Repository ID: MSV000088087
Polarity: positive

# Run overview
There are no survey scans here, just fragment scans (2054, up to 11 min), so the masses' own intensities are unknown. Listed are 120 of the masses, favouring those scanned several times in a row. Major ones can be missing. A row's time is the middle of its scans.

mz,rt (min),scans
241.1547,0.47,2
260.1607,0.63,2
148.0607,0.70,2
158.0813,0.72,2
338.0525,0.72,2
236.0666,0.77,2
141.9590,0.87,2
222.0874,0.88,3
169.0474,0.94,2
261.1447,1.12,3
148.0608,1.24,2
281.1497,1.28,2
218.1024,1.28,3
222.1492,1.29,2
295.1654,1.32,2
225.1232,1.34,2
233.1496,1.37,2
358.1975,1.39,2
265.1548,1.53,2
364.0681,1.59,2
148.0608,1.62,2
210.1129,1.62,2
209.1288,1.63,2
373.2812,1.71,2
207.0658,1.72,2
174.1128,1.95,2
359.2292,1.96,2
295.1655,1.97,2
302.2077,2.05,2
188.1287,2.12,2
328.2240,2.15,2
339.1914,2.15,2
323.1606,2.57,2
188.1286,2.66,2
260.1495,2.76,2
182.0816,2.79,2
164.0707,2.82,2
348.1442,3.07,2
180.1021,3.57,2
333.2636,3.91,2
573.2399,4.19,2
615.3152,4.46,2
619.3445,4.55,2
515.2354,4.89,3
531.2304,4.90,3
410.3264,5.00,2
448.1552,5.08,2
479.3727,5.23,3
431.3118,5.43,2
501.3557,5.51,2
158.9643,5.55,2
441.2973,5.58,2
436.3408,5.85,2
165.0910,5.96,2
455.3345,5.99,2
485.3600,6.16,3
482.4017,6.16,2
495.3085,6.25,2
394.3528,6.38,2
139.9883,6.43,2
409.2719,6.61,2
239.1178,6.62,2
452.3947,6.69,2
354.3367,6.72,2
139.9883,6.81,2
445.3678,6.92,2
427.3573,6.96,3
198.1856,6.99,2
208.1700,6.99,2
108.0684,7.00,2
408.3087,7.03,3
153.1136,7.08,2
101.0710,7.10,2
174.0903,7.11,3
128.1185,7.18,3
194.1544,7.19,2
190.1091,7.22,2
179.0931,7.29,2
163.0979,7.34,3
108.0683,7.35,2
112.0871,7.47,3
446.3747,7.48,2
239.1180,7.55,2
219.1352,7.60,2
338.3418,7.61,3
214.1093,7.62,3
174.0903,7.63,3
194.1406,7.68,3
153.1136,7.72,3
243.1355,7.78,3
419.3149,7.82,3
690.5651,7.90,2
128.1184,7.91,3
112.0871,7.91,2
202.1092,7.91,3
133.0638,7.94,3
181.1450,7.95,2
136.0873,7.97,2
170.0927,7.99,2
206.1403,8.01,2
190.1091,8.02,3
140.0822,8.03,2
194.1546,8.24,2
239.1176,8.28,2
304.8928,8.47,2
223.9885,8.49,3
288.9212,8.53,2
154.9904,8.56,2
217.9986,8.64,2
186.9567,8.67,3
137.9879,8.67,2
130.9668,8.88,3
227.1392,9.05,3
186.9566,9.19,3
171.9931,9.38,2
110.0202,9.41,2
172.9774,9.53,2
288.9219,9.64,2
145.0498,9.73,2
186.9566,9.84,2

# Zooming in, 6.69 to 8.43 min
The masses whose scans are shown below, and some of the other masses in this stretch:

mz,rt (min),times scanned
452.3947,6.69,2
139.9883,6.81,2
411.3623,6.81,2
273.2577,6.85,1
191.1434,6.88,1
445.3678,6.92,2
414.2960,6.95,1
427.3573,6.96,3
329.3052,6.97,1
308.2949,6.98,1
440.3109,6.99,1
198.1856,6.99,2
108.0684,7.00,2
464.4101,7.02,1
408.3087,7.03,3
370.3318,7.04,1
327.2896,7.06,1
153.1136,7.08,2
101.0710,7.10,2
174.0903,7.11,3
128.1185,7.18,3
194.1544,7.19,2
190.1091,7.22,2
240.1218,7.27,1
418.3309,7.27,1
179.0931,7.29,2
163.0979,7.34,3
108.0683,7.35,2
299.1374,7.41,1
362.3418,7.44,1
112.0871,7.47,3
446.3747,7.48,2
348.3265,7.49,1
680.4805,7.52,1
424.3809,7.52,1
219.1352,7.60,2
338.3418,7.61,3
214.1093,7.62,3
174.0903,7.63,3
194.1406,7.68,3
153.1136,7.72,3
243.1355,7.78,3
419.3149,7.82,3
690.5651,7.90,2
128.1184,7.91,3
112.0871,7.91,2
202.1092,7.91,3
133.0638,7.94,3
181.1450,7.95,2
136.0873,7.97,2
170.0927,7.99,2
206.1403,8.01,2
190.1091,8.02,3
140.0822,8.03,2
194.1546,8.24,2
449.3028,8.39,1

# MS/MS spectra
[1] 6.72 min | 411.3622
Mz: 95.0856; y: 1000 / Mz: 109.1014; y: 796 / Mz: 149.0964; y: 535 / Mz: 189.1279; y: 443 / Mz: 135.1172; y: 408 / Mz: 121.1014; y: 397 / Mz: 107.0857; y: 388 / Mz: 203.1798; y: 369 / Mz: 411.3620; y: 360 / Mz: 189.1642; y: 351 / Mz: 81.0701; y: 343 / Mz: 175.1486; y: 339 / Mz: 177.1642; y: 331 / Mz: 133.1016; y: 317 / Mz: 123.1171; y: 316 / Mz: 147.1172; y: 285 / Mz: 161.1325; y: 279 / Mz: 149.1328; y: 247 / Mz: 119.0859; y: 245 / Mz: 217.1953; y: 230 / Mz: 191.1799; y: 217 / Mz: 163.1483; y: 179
Ion formula C29H47O+; adduct and structure open.
Peak formulas, by exact mass:
  81.0701 C6H9+
  95.0856 C7H11+
  107.0857 C8H11+
  109.1014 C8H13+
  119.0859 C9H11+
  121.1014 C9H13+
  123.1171 C9H15+
  133.1016 C10H13+
  135.1172 C10H15+
  147.1172 C11H15+
  149.0964 C10H13O+
  149.1328 C11H17+
  161.1325 C12H17+
  163.1483 C12H19+
  175.1486 C13H19+
  177.1642 C13H21+
  189.1279 C13H17O+
  189.1642 C14H21+
  191.1799 C14H23+
  203.1798 C15H23+
  217.1953 C16H25+
  411.3620 precursor

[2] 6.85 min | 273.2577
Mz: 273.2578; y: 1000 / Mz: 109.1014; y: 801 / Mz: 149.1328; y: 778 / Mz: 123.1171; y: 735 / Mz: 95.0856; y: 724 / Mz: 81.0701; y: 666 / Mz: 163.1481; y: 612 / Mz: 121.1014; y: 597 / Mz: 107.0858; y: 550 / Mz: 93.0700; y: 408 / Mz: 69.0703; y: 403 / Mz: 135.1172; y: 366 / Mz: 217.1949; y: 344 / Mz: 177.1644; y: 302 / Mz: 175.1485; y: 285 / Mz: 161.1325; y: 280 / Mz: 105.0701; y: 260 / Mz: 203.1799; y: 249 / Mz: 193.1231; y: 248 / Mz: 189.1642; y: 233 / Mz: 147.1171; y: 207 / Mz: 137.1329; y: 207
Ion formula C20H33+; adduct and structure open.
Peak formulas, by exact mass:
  69.0703 C5H9+
  81.0701 C6H9+
  93.0700 C7H9+
  95.0856 C7H11+
  105.0701 C8H9+
  107.0858 C8H11+
  109.1014 C8H13+
  121.1014 C9H13+
  123.1171 C9H15+
  135.1172 C10H15+
  137.1329 C10H17+
  147.1171 C11H15+
  149.1328 C11H17+
  161.1325 C12H17+
  163.1481 C12H19+
  175.1485 C13H19+ (loss of C7H14)
  177.1644 C13H21+ (loss of C7H12)
  189.1642 C14H21+ (loss of C6H12)
  203.1799 C15H23+ (loss of C5H10)
  217.1949 C16H25+ (loss of C4H8)
  273.2578 precursor

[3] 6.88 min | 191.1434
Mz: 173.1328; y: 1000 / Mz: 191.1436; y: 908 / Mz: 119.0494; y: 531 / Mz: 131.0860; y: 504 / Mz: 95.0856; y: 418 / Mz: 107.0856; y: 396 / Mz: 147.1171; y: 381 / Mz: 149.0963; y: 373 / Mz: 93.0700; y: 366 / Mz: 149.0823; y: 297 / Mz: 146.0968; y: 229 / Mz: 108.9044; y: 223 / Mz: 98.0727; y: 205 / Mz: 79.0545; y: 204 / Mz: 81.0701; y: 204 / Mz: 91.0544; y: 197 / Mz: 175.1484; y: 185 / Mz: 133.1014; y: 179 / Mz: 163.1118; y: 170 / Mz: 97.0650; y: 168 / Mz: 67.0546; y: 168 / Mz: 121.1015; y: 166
Ion formula C13H19O+; adduct and structure open.
Peak formulas, by exact mass:
  67.0546 C5H7+
  79.0545 C6H7+
  81.0701 C6H9+
  91.0544 C7H7+
  93.0700 C7H9+ (loss of C6H10O)
  95.0856 C7H11+ (loss of C6H8O)
  97.0650 C6H9O+ (loss of C7H10)
  107.0856 C8H11+ (loss of C5H8O)
  119.0494 C8H7O+ (loss of C5H12)
  121.1015 C9H13+ (loss of C4H6O)
  131.0860 C10H11+ (loss of C3H8O)
  133.1014 C10H13+ (loss of C3H6O)
  147.1171 C11H15+ (loss of C2H4O)
  149.0963 C10H13O+ (loss of C3H6)
  163.1118 C11H15O+ (loss of C2H4)
  173.1328 C13H17+ (loss of H2O)
  191.1436 precursor

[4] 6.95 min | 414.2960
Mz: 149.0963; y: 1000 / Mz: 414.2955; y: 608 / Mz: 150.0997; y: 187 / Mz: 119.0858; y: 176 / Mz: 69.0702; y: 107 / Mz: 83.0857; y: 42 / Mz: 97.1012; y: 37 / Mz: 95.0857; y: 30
Small ions: 149.0963 C10H13O+, 119.0858 C9H11+, 69.0702 C5H9+. Tentative formulas, best first: C21H40N3O5+ 0.33. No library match.

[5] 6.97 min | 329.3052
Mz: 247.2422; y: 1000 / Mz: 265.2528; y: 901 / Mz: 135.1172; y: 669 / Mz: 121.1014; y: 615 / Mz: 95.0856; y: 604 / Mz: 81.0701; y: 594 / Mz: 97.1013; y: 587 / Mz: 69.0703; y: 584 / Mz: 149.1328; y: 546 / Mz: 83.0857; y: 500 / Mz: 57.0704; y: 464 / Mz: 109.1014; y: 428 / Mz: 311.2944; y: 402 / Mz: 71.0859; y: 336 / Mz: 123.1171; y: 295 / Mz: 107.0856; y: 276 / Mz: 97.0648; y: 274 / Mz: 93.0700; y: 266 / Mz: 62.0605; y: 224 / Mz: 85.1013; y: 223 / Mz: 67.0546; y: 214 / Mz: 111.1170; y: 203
C20H41O3+; most likely C20H40O3 as [M+H]+. No structure assigned. Class: Fatty Acyls.
Peak formulas, by exact mass:
  57.0704 C4H9+
  67.0546 C5H7+
  69.0703 C5H9+
  71.0859 C5H11+
  81.0701 C6H9+
  83.0857 C6H11+
  85.1013 C6H13+
  93.0700 C7H9+
  95.0856 C7H11+
  97.0648 C6H9O+
  97.1013 C7H13+
  107.0856 C8H11+
  109.1014 C8H13+
  111.1170 C8H15+
  121.1014 C9H13+
  123.1171 C9H15+
  135.1172 C10H15+
  149.1328 C11H17+
  247.2422 C18H31+
  265.2528 C18H33O+
  311.2944 C20H39O2+ (loss of H2O)
Structure candidates for C20H40O3 [M+H]+, most likely first:
  ethyl 12-hydroxyoctadecanoate, CCCCCCC(O)CCCCCCCCCCC(=O)OCC, p=0.06
  ethyl 10-hydroxyoctadecanoate, CCCCCCCCC(O)CCCCCCCCC(=O)OCC, p=0.06
  ethyl 9-hydroxyoctadecanoate, CCCCCCCCCC(O)CCCCCCCC(=O)OCC, p=0.04
  ethyl 7-hydroxyoctadecanoate, CCCCCCCCCCCC(O)CCCCCC(=O)OCC, p=0.03
  none of these, p=0.81

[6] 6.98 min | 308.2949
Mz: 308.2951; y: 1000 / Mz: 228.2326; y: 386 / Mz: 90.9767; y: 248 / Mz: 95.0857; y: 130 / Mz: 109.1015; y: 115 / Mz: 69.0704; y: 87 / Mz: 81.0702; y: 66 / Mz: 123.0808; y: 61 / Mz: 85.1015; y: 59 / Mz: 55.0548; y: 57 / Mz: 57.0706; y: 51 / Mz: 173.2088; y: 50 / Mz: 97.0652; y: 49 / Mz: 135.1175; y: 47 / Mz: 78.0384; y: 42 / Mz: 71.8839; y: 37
Ion formula probably C20H38NO+.
Peak formulas, by exact mass:
  55.0548 C4H7+
  57.0706 C4H9+
  69.0704 C5H9+
  81.0702 C6H9+
  85.1015 C6H13+
  95.0857 C7H11+
  97.0652 C6H9O+
  109.1015 C8H13+
  123.0808 C8H11O+
  135.1175 C10H15+
  228.2326 C14H30NO+ (loss of C6H8)
  308.2951 precursor

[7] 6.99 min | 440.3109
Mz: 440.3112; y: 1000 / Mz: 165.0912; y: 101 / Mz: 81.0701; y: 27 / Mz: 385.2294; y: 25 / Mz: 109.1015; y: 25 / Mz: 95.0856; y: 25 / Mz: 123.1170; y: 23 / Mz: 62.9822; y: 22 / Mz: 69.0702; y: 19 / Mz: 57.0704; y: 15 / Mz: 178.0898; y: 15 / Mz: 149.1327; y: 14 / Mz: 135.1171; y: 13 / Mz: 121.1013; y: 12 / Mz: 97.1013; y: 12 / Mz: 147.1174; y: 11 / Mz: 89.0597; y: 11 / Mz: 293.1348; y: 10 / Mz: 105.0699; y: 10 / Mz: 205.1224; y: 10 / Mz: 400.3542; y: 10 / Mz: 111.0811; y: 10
Small ions: 149.1327 C11H17+, 147.1174 C11H15+, 135.1171 C10H15+, 123.1170 C9H15+, 121.1013 C9H13+, 111.0811 C7H11O+, 109.1015 C8H13+, 105.0699 C8H9+, 97.1013 C7H13+, 95.0856 C7H11+, 89.0597 C4H9O2+, 81.0701 C6H9+, 69.0702 C5H9+, 57.0704 C4H9+. Formula: undetermined. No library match.

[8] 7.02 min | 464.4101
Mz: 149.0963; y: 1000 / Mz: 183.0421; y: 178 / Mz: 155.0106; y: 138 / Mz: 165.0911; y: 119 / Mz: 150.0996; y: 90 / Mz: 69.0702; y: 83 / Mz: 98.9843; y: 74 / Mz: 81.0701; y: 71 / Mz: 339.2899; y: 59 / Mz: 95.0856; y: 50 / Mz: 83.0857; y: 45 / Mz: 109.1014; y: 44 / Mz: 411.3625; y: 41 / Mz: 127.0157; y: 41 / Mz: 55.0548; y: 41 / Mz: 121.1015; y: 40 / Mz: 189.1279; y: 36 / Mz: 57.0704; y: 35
C29H54NO3+; most likely C29H50O3 as [M+NH4]+. No structure assigned.
Peak formulas, by exact mass:
  55.0548 C4H7+
  69.0702 C5H9+
  81.0701 C6H9+
  83.0857 C6H11+
  95.0856 C7H11+
  109.1014 C8H13+
  149.0963 C10H13O+
  165.0911 C10H13O2+
  339.2899 C21H39O3+
  411.3625 C29H47O+ (loss of 2 H2O + NH3)
Structure candidates for C29H50O3 [M+NH4]+, most likely first:
  Cc1c(C)c2c(c(C)c1O)CCC(C)(CCCC(C)CCCC(C)CCCC(C)(C)O)O2, p=0.10
  13-hydroxy-alpha-tocopherol, Cc1c(C)c2c(c(C)c1O)CCC(C)(CCCC(C)CCCC(C)CCCC(C)CO)O2, p=0.07
  Cc1c(C)c2c(c(C)c1O)CCC(C)(CCCC(C)CCCC(C)CCC(O)C(C)C)O2, p=0.04
  none of these, p=0.79

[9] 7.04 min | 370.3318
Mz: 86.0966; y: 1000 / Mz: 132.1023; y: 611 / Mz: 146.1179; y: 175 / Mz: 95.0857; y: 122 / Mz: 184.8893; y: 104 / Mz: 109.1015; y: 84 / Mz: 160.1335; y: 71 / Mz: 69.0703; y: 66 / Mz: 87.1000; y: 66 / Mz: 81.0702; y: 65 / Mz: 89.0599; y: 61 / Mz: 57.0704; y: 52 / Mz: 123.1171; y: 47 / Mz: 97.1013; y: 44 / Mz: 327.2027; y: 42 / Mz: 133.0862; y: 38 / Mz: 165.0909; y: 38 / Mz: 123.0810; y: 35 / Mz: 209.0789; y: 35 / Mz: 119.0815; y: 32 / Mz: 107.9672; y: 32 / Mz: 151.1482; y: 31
C22H44NO3+; most likely C22H43NO3 as [M+H]+. No structure assigned.
Peak formulas, by exact mass:
  57.0704 C4H9+
  69.0703 C5H9+
  81.0702 C6H9+
  86.0966 C5H12N+
  95.0857 C7H11+
  97.1013 C7H13+
  109.1015 C8H13+
  123.1171 C9H15+
  132.1023 C6H14NO2+
  146.1179 C7H16NO2+
  160.1335 C8H18NO2+

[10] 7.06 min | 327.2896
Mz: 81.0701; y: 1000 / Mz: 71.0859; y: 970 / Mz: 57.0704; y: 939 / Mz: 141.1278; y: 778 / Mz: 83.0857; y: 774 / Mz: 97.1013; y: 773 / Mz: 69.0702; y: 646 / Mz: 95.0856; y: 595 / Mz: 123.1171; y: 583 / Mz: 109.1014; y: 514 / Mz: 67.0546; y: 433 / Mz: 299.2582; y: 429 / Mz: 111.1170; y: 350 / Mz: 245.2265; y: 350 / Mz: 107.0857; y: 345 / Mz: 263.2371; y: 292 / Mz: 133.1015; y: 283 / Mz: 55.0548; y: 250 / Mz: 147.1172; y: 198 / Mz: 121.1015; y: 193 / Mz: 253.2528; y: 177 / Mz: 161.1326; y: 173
Ion formula C20H39O3+; adduct and structure open.
Peak formulas, by exact mass:
  55.0548 C4H7+
  57.0704 C4H9+
  67.0546 C5H7+
  69.0702 C5H9+
  71.0859 C5H11+
  81.0701 C6H9+
  83.0857 C6H11+
  95.0856 C7H11+
  97.1013 C7H13+
  107.0857 C8H11+
  109.1014 C8H13+
  111.1170 C8H15+
  121.1015 C9H13+
  123.1171 C9H15+
  133.1015 C10H13+
  141.1278 C9H17O+
  147.1172 C11H15+
  161.1326 C12H17+
  245.2265 C18H29+
  253.2528 C17H33O+ (loss of C3H6O2)
  263.2371 C18H31O+
  299.2582 C18H35O3+ (loss of C2H4)

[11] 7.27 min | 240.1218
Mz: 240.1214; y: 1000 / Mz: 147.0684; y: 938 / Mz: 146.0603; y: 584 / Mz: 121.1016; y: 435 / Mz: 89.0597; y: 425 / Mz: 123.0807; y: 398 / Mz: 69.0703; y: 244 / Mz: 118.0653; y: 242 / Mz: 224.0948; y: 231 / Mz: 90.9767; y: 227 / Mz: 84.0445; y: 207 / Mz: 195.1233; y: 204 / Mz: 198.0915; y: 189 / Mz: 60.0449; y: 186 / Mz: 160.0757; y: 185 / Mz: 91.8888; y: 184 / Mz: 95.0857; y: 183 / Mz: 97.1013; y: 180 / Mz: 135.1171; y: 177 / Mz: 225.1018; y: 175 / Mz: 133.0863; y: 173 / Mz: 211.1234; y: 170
Ion formula probably C15H15N2O+. The selected precursor is its M+1 isotope peak.

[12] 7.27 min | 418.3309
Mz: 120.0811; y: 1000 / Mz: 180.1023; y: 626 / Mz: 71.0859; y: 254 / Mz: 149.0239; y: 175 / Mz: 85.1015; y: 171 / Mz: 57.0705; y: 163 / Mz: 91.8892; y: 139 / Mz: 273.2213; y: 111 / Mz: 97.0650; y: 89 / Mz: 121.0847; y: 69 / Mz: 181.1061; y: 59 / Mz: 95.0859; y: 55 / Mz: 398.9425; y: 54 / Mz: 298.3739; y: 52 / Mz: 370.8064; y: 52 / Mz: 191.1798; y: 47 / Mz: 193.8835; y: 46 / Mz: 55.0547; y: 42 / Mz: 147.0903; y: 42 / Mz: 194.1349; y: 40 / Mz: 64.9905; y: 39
C26H44NO3+; most likely C26H43NO3 as [M+H]+. No structure assigned.
Peak formulas, by exact mass:
  55.0547 C4H7+
  57.0705 C4H9+
  71.0859 C5H11+
  85.1015 C6H13+
  95.0859 C7H11+
  97.0650 C6H9O+
  120.0811 C8H10N+
  149.0239 C8H5O3+
  180.1023 C10H14NO2+
  191.1798 C14H23+
  273.2213 C19H29O+
Structure candidates for C26H43NO3 [M+H]+, most likely first:
  methyl (2S)-2-(hexadecanoylamino)-3-phenylpropanoate, CCCCCCCCCCCCCCCC(=O)NC(Cc1ccccc1)C(=O)OC (in silico), p=0.24
  none of these, p=0.76

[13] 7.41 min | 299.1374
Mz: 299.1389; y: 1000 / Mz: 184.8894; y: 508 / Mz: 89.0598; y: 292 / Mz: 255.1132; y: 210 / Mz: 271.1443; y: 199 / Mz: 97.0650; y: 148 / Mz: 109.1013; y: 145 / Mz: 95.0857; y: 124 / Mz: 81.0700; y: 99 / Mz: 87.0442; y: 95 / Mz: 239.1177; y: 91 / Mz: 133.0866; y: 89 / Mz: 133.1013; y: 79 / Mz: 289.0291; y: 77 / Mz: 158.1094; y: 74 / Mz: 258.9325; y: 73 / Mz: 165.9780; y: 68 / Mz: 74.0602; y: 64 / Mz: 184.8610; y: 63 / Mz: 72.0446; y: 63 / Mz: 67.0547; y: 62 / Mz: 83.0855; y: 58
Mass differences fit C2H4O2 to 239.1177. Small ions: 133.1013 C10H13+, 133.0866 C6H13O3+, 109.1013 C8H13+, 97.0650 C6H9O+, 95.0857 C7H11+, 89.0598 C4H9O2+, 87.0442 C4H7O2+, 83.0855 C6H11+, 81.0700 C6H9+, 74.0602 C3H8NO+, 72.0446 C3H6NO+, 67.0547 C5H7+. Often a marker: 133.0866 (polyethylene glycol unit), 89.0598 (polyethylene glycol unit); isomers are possible. Formula: undetermined. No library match.

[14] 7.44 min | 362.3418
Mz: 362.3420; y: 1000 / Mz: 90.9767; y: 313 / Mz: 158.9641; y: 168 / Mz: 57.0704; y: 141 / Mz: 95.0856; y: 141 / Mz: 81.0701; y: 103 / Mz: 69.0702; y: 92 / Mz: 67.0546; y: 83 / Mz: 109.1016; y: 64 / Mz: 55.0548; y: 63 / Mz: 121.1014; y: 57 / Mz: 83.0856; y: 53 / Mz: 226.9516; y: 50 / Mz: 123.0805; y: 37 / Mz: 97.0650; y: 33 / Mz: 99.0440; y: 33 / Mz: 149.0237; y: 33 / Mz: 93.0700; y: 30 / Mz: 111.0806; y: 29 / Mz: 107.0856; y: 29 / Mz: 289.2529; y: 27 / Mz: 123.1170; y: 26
Ion formula C24H44NO+; adduct and structure open.
Peak formulas, by exact mass:
  55.0548 C4H7+
  57.0704 C4H9+
  67.0546 C5H7+
  69.0702 C5H9+
  81.0701 C6H9+
  83.0856 C6H11+
  93.0700 C7H9+
  95.0856 C7H11+
  97.0650 C6H9O+
  107.0856 C8H11+
  109.1016 C8H13+
  111.0806 C7H11O+
  121.1014 C9H13+
  123.0805 C8H11O+
  123.1170 C9H15+
  289.2529 C20H33O+ (loss of C4H11N)
  362.3420 precursor

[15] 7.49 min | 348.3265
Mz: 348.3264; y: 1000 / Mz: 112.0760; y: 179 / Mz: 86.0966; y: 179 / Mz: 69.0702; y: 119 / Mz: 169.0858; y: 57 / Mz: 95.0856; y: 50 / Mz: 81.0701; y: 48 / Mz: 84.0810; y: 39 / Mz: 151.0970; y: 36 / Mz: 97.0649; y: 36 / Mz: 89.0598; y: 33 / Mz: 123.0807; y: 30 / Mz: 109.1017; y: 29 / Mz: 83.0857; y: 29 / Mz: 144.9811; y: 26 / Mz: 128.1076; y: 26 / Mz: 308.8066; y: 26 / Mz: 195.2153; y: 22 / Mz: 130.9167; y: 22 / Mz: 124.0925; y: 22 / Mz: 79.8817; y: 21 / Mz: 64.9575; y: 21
Ion formula C23H42NO+; adduct and structure open.
Peak formulas, by exact mass:
  69.0702 C5H9+
  81.0701 C6H9+
  83.0857 C6H11+
  84.0810 C5H10N+
  86.0966 C5H12N+
  95.0856 C7H11+
  97.0649 C6H9O+
  109.1017 C8H13+
  112.0760 C6H10NO+
  123.0807 C8H11O+
  128.1076 C7H14NO+
  348.3264 precursor

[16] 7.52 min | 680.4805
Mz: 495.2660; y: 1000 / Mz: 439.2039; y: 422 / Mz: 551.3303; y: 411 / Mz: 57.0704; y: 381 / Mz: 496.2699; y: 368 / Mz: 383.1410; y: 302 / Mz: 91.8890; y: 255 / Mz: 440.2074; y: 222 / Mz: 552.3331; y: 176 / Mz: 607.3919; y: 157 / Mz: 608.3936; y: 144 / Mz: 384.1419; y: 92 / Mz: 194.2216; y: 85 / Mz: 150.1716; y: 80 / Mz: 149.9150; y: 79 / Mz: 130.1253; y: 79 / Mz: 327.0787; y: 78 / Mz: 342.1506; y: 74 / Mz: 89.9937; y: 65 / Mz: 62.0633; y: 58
[M+NH4]+ of C42H63O4P; a weak lead is Tris(2,4-di-tert-butylphenyl)phosphate, CC(C)(C)c1ccc(OP(=O)(Oc2ccc(C(C)(C)C)cc2C(C)(C)C)Oc2ccc(C(C)(C)C)cc2C(C)(C)C)c(C(C)(C)C)c1 or something close to it.
Peak formulas, by exact mass:
  57.0704 C4H9+
  327.0787 C18H16O4P+
  383.1410 C22H24O4P+
  439.2039 C26H32O4P+
  495.2660 C30H40O4P+
  551.3303 C34H48O4P+
  607.3919 C38H56O4P+ (loss of C4H11N)
Structure candidates for C42H63O4P [M+NH4]+, most likely first:
  Tris(2,4-di-tert-butylphenyl)phosphate, CC(C)(C)c1ccc(OP(=O)(Oc2ccc(C(C)(C)C)cc2C(C)(C)C)Oc2ccc(C(C)(C)C)cc2C(C)(C)C)c(C(C)(C)C)c1, p=0.45
  tris(3,5-ditert-butylphenyl) phosphate, CC(C)(C)c1cc(OP(=O)(Oc2cc(C(C)(C)C)cc(C(C)(C)C)c2)Oc2cc(C(C)(C)C)cc(C(C)(C)C)c2)cc(C(C)(C)C)c1, p=0.03
  none of these, p=0.52

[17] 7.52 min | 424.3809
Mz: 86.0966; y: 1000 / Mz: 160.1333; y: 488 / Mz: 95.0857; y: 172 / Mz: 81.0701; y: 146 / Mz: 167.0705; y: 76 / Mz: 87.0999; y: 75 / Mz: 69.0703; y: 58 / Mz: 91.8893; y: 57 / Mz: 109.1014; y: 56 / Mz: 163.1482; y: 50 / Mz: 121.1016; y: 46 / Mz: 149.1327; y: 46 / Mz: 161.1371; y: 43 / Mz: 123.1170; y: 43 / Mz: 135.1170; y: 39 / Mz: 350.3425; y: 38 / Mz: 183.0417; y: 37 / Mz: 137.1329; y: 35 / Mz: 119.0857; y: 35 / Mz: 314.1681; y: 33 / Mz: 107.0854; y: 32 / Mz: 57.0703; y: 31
Probably FA 20:1 amide of leucine, C26H49NO3, as [M+H]+.
Peak formulas, by exact mass:
  69.0703 C5H9+
  81.0701 C6H9+
  86.0966 C5H12N+
  95.0857 C7H11+
  109.1014 C8H13+
  121.1016 C9H13+
  123.1170 C9H15+
  149.1327 C11H17+
  160.1333 C8H18NO2+
  163.1482 C12H19+
  167.0705 C9H11O3+

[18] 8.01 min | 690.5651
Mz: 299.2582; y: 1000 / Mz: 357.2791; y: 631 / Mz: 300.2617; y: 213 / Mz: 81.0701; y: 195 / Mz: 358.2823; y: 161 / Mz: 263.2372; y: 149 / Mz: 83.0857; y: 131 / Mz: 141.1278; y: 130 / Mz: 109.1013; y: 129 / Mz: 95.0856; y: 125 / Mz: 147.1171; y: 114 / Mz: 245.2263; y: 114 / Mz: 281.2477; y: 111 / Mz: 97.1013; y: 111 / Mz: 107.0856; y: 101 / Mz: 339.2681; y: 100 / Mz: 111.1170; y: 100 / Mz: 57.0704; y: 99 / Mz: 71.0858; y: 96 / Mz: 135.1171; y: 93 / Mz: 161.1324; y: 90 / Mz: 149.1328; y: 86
C42H76NO6+; most likely C42H72O6 as [M+NH4]+. No structure assigned.
Peak formulas, by exact mass:
  57.0704 C4H9+
  71.0858 C5H11+
  81.0701 C6H9+
  83.0857 C6H11+
  95.0856 C7H11+
  97.1013 C7H13+
  107.0856 C8H11+
  109.1013 C8H13+
  111.1170 C8H15+
  135.1171 C10H15+
  141.1278 C9H17O+
  147.1171 C11H15+
  149.1328 C11H17+
  161.1324 C12H17+
  245.2263 C18H29+
  263.2372 C18H31O+
  281.2477 C18H33O2+
  299.2582 C18H35O3+
  339.2681 C24H35O+
  357.2791 C24H37O2+

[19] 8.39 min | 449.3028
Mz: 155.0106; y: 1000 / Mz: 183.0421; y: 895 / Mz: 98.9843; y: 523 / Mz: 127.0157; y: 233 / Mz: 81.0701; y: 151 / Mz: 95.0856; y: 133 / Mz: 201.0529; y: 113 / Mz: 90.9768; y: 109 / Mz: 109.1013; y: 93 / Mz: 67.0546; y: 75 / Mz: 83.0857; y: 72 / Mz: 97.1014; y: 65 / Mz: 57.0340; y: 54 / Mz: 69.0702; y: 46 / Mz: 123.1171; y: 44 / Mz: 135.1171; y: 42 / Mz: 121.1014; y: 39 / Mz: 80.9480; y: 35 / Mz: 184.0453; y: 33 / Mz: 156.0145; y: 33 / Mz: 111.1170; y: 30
A weak lead: LPA O-20:2, C23H45O6P, [M+H]+.
Peak formulas, by exact mass:
  57.0340 C3H5O+
  67.0546 C5H7+
  69.0702 C5H9+
  81.0701 C6H9+
  83.0857 C6H11+
  95.0856 C7H11+
  97.1014 C7H13+
  98.9843 H4O4P+
  109.1013 C8H13+
  123.1171 C9H15+
  127.0157 C2H8O4P+
  135.1171 C10H15+
  155.0106 C3H8O5P+
  183.0421 C5H12O5P+
  201.0529 C5H14O6P+

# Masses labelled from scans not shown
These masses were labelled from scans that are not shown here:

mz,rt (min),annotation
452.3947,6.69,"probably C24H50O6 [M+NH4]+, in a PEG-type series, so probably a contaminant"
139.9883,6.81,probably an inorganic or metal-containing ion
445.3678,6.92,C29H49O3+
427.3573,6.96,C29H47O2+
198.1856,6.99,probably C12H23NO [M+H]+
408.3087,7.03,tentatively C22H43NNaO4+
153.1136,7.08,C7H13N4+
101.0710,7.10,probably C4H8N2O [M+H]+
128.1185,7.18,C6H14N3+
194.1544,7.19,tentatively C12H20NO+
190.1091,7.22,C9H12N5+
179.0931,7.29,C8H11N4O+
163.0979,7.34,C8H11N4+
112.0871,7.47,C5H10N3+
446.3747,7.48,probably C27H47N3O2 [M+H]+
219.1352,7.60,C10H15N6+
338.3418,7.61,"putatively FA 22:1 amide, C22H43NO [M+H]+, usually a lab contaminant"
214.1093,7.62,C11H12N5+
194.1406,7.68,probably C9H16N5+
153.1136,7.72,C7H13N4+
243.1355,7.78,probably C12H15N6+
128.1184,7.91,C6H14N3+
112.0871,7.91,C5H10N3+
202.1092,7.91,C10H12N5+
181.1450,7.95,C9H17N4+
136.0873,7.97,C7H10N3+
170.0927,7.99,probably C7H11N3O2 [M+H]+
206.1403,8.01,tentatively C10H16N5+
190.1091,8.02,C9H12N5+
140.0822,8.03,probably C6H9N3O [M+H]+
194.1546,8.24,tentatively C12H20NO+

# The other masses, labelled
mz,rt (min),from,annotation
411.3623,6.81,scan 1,C29H47O+
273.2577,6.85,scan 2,C20H33+
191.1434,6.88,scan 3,C13H19O+
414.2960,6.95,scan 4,no label
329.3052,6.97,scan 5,probably C20H40O3 [M+H]+
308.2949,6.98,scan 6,tentatively C20H38NO+
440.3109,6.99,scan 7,no label
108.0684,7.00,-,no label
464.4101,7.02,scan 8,probably C29H50O3 [M+NH4]+
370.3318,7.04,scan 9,probably C22H43NO3 [M+H]+
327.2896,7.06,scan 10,C20H39O3+
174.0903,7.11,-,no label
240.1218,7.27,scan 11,perhaps an isotope peak of C15H15N2O+
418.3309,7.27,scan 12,probably C26H43NO3 [M+H]+
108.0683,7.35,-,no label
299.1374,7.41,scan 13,no label
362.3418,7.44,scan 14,C24H44NO+
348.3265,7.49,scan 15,C23H42NO+
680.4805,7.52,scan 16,"tentatively Tris(2,4-di-tert-butylphenyl)phosphate or an isomer, C42H63O4P [M+NH4]+, usually a lab contaminant"
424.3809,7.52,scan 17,"likely FA 20:1 amide of leucine, C26H49NO3 [M+H]+"
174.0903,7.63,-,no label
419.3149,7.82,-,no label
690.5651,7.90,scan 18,probably C42H72O6 [M+NH4]+
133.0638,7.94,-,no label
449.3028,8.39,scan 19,"tentatively LPA O-20:2, C23H45O6P [M+H]+"